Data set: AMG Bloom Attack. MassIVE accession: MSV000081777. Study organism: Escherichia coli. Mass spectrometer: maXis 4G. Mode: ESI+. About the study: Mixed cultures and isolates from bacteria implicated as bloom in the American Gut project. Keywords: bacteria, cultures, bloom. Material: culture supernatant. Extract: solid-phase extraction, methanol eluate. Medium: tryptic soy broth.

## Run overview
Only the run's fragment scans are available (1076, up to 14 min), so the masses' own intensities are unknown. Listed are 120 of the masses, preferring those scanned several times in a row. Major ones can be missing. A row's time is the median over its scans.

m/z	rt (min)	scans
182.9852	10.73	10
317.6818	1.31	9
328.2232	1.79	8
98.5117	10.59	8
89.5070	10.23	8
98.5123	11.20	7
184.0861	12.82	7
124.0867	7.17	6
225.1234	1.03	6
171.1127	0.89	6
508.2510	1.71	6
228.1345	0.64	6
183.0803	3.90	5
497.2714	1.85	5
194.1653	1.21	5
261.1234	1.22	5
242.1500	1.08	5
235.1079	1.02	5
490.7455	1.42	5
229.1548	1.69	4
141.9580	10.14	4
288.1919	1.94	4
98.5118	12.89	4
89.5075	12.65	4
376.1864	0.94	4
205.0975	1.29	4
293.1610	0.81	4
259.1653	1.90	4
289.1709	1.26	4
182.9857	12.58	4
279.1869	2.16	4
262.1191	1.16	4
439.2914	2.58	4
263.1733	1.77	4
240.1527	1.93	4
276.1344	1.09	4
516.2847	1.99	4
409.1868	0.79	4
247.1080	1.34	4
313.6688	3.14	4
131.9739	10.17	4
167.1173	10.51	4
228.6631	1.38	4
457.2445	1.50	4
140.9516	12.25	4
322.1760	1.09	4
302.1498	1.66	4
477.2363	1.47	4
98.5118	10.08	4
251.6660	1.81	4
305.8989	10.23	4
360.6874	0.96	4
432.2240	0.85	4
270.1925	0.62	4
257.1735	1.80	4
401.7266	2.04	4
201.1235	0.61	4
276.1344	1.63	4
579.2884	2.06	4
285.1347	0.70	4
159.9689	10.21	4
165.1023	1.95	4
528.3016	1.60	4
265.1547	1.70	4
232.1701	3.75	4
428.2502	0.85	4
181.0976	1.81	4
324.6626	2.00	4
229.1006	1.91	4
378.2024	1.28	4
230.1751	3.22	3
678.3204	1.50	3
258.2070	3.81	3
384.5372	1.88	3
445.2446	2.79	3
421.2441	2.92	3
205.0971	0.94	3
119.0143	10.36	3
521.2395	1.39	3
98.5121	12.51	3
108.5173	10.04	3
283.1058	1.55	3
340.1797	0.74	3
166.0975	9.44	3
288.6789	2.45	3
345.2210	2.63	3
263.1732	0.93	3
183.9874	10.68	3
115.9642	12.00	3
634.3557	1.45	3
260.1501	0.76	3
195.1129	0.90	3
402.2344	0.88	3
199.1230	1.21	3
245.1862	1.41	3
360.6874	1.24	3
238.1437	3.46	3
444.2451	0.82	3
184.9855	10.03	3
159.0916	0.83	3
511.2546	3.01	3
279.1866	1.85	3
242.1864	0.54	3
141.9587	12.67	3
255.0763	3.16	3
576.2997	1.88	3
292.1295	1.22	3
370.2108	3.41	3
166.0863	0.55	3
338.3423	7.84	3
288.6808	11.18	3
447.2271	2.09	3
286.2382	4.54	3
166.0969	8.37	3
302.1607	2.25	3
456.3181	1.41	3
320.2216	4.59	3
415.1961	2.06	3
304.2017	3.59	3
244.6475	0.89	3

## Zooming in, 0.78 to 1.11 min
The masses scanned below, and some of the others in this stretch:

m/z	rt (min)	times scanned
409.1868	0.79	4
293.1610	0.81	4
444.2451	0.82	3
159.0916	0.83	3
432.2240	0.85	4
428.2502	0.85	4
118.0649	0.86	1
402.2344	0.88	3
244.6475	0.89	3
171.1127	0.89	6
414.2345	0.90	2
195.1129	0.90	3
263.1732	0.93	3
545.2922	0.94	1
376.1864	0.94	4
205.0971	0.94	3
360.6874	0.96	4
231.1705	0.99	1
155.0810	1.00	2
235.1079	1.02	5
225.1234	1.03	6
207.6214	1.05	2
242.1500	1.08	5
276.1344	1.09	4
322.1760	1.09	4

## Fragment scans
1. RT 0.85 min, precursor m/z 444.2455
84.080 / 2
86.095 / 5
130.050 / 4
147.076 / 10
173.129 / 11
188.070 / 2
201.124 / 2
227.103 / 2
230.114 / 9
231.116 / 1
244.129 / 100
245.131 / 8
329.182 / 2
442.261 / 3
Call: C19H34N5O7+; most likely C19H33N5O7 as [M+H]+. No structure assigned.
Peaks: 86.095 C5H12N+; 130.050 C5H8NO3+; 147.076 C5H11N2O3+; 173.129 C8H17N2O2+; 230.114 C9H16N3O4+; 244.129 C10H18N3O4+
Structure candidates for C19H33N5O7 [M+H]+, most likely first: 13% CCC(C)C(NC(=O)C(N)CO)C(=O)N1CCCC1C(=O)NC(CCC(N)=O)C(=O)O (in silico); 6% CC(C)CC(NC(=O)C(N)CO)C(=O)N1CCCC1C(=O)NC(CCC(N)=O)C(=O)O (in silico); 81% other

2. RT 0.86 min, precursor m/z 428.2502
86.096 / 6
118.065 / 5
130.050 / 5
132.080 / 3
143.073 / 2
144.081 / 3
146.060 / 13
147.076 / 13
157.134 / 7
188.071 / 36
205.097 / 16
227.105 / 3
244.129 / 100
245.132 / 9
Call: C19H34N5O6+; most likely C19H33N5O6 as [M+H]+. No structure assigned.
Peaks: 86.096 C5H12N+; 118.065 C8H8N+; 130.050 C5H8NO3+; 146.060 C9H8NO+; 147.076 C5H11N2O3+; 157.134 C8H17N2O+; 188.071 C11H10NO2+; 205.097 C11H13N2O2+; 244.129 C10H18N3O4+
Structure candidates for C19H33N5O6 [M+H]+, most likely first: 13% CC(C)CC(NC(=O)C(C)N)C(=O)N1CCCC1C(=O)NC(CCC(N)=O)C(=O)O (in silico); 8% CCC(C)C(NC(=O)C(C)N)C(=O)N1CCCC1C(=O)NC(CCC(N)=O)C(=O)O (in silico); 79% other

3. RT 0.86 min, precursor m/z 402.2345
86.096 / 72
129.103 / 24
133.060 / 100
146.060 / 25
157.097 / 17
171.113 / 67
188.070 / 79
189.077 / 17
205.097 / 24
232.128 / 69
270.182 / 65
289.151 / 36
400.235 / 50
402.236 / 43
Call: C17H32N5O6+; most likely C17H31N5O6 as [M+H]+. No structure assigned.
Peaks: 86.096 C5H12N+; 129.103 C6H13N2O+; 133.060 C4H9N2O3+; 146.060 C9H8NO+; 157.097 C7H13N2O2+; 171.113 C8H15N2O2+; 188.070 C11H10NO2+; 205.097 C11H13N2O2+; 232.128 C9H18N3O4+; 270.182 C13H24N3O3+; 289.151 C11H21N4O5+; 402.236 C17H32N5O6+ (precursor)
Structure candidates for C17H31N5O6 [M+H]+, most likely first: 7% CCC(C)C(N)C(=O)NCC(=O)NC(C(=O)NC(CC(N)=O)C(=O)O)C(C)C (in silico); 5% CC(C)CC(N)C(=O)NCC(=O)NC(C(=O)NC(CC(N)=O)C(=O)O)C(C)C (in silico); 88% other

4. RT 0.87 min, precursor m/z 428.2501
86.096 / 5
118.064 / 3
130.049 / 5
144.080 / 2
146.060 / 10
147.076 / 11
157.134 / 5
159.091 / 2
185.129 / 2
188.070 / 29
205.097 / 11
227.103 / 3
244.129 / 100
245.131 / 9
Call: C19H34N5O6+; most likely C19H33N5O6 as [M+H]+. No structure assigned.
Peaks: 86.096 C5H12N+; 130.049 C5H8NO3+; 146.060 C9H8NO+; 147.076 C5H11N2O3+; 157.134 C8H17N2O+; 188.070 C11H10NO2+; 205.097 C11H13N2O2+; 244.129 C10H18N3O4+
Structure candidates for C19H33N5O6 [M+H]+, most likely first: 13% CC(C)CC(NC(=O)C(C)N)C(=O)N1CCCC1C(=O)NC(CCC(N)=O)C(=O)O (in silico); 8% CCC(C)C(NC(=O)C(C)N)C(=O)N1CCCC1C(=O)NC(CCC(N)=O)C(=O)O (in silico); 79% other

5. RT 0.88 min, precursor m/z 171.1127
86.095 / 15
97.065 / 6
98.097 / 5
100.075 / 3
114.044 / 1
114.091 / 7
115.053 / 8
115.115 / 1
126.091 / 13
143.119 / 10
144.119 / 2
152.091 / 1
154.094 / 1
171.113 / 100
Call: Ion formula C8H15N2O2+; adduct and structure open. Class: Carboxylic acids and derivatives. Possibly formed in the source.
Peaks: 86.095 C5H12N+; 97.065 C6H9O+; 98.097 C6H12N+; 100.075 C5H10NO+; 114.091 C6H12NO+; 126.091 C7H12NO+; 143.119 C7H15N2O+; 171.113 C8H15N2O2+ (precursor)

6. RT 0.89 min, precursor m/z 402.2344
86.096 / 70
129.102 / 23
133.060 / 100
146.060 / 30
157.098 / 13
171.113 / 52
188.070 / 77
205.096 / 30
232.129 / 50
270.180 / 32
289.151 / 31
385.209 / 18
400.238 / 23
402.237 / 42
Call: C17H32N5O6+; most likely C17H31N5O6 as [M+H]+. No structure assigned.
Peaks: 86.096 C5H12N+; 129.102 C6H13N2O+; 133.060 C4H9N2O3+; 146.060 C9H8NO+; 157.098 C7H13N2O2+; 171.113 C8H15N2O2+; 188.070 C11H10NO2+; 205.096 C11H13N2O2+; 232.129 C9H18N3O4+; 289.151 C11H21N4O5+; 385.209 C17H29N4O6+; 402.237 C17H32N5O6+ (precursor)

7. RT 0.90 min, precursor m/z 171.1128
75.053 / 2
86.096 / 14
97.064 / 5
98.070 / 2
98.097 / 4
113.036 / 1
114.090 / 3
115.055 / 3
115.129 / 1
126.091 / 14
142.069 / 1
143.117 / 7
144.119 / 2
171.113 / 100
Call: Ion formula C8H15N2O2+; adduct and structure open. Possibly formed in the source.
Peaks: 86.096 C5H12N+; 97.064 C6H9O+; 98.097 C6H12N+; 113.036 C4H5N2O2+; 114.090 C6H12NO+; 126.091 C7H12NO+; 143.117 C7H15N2O+; 171.113 C8H15N2O2+ (precursor)

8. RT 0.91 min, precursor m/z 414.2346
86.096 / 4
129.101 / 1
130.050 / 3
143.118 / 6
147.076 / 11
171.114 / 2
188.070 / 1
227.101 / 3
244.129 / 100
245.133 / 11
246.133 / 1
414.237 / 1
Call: C18H32N5O6+; most likely C18H31N5O6 as [M+H]+. No structure assigned.
Peaks: 86.096 C5H12N+; 143.118 C7H15N2O+; 147.076 C5H11N2O3+; 244.129 C10H18N3O4+; 414.237 C18H32N5O6+ (precursor)
Structure candidates for C18H31N5O6 [M+H]+, most likely first: 11% CCC(C)C(NC(=O)CN)C(=O)N1CCCC1C(=O)NC(CCC(N)=O)C(=O)O (in silico); 5% CC(C)CC(NC(=O)CN)C(=O)N1CCCC1C(=O)NC(CCC(N)=O)C(=O)O (in silico); 84% other

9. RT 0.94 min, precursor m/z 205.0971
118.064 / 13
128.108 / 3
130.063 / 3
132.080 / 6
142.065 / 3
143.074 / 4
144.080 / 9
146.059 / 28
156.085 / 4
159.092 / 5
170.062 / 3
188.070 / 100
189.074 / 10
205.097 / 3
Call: Tryptophan, C11H12N2O2, [M+H]+, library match (level 2). SMILES NC(Cc1c[nH]c2ccccc12)C(=O)O The isomer O=C(O)CNCc1c[nH]c2ccccc12 fits about as well.
Peaks: 118.064 C8H8N+; 132.080 C9H10N+; 142.065 C10H8N+; 144.080 C10H10N+; 146.059 C9H8NO+; 159.092 C10H11N2+; 170.062 C11H8NO+; 188.070 C11H10NO2+; 205.097 C11H13N2O2+ (precursor)

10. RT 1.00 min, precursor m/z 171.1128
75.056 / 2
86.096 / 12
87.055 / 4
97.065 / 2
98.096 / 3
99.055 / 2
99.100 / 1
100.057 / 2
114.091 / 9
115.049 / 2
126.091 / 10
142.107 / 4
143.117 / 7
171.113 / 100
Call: C8H15N2O2+; most likely C8H14N2O2 as [M+H]+. No structure assigned.
Peaks: 75.056 C2H7N2O+; 86.096 C5H12N+; 87.055 C3H7N2O+; 97.065 C6H9O+; 98.096 C6H12N+; 99.055 C4H7N2O+; 114.091 C6H12NO+; 115.049 C4H7N2O2+; 126.091 C7H12NO+; 143.117 C7H15N2O+; 171.113 C8H15N2O2+ (precursor)
Structure candidates for C8H14N2O2 [M+H]+, most likely first: 19% 3-(2-methylpropyl)piperazine-2,5-dione, CC(C)CC1NC(=O)CNC1=O; 15% CCC(C)C1NC(=O)CNC1=O; 66% other

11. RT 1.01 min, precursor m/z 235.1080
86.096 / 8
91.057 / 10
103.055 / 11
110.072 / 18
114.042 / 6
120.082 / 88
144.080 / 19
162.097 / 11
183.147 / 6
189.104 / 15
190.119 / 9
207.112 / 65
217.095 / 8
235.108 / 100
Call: C12H15N2O3+; most likely C12H14N2O3 as [M+H]+. No structure assigned.
Peaks: 103.055 C8H7+; 120.082 C8H10N+; 144.080 C10H10N+; 207.112 C11H15N2O2+; 235.108 C12H15N2O3+ (precursor)

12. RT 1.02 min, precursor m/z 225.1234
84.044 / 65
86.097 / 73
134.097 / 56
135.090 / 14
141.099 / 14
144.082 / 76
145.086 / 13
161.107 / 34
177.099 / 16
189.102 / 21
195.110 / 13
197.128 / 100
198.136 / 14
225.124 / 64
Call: Ion formula C11H17N2O3+; adduct and structure open.
Peaks: 84.044 C4H6NO+; 86.097 C5H12N+; 134.097 C9H12N+; 135.090 C8H11N2+; 144.082 C10H10N+; 161.107 C10H13N2+; 189.102 C11H13N2O+; 197.128 C10H17N2O2+; 225.124 C11H17N2O3+ (precursor)
Structure candidates for C11H18N2O4 [M+H-H2O]+, most likely first: 17% Pyroglutamylleucine, CC(C)CC(NC(=O)C1CCC(=O)N1)C(=O)O; 6% CC(C)CC1NC(=O)C(CCC(=O)O)NC1=O; 4% 3-(5-butan-2-yl-3,6-dioxopiperazin-2-yl)propanoic acid, CCC(C)C1NC(=O)C(CCC(=O)O)NC1=O; 73% other

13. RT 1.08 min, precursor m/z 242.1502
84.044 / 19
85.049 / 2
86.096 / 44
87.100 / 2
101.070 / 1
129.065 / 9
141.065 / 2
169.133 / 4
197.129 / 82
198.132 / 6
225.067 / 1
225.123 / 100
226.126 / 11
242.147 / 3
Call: [M+H]+ of C11H19N3O3; a weak lead is CC(C)CC1NC(=O)C(CCC(N)=O)NC1=O or something close to it. Class: Carboxylic acids and derivatives.
Peaks: 84.044 C4H6NO+; 86.096 C5H12N+; 129.065 C5H9N2O2+; 197.129 C10H17N2O2+; 225.123 C11H17N2O3+; 242.147 C11H20N3O3+ (precursor)

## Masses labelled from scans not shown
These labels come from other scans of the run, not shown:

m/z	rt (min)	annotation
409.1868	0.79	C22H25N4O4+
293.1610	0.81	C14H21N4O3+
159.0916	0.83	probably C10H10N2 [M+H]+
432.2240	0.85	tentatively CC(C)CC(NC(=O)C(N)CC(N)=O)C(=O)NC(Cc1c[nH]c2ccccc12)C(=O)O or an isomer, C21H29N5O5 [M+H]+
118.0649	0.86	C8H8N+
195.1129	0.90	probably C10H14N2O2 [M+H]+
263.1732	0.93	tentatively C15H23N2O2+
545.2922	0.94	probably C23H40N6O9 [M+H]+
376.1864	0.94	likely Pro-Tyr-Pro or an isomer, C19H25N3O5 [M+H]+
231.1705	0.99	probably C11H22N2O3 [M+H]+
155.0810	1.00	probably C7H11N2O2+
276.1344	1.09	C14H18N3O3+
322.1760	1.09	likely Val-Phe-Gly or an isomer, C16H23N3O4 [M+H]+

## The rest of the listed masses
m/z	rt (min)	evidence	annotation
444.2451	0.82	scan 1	probably C19H33N5O7 [M+H]+
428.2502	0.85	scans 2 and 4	probably C19H33N5O6 [M+H]+
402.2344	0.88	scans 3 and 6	probably C17H31N5O6 [M+H]+
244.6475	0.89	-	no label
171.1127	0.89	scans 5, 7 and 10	probably C8H14N2O2 [M+H]+
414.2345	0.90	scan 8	probably C18H31N5O6 [M+H]+
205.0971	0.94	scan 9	putatively Tryptophan or an isomer, C11H12N2O2 [M+H]+
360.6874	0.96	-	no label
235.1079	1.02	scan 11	probably C12H14N2O3 [M+H]+
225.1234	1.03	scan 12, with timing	probably [M+H-NH3]+ of the molecule that gives 242.1500 (tentatively CC(C)CC1NC(=O)C(CCC(N)=O)NC1=O or an isomer)
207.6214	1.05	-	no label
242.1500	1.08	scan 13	tentatively CC(C)CC1NC(=O)C(CCC(N)=O)NC1=O or an isomer, C11H19N3O3 [M+H]+

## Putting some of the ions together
- At 1.08 min, 2 masses probably come from one molecule, tentatively CC(C)CC1NC(=O)C(CCC(N)=O)NC1=O or an isomer (C11H19N3O3): 242.1500 [M+H]+ and 225.1234 [M+H-NH3]+.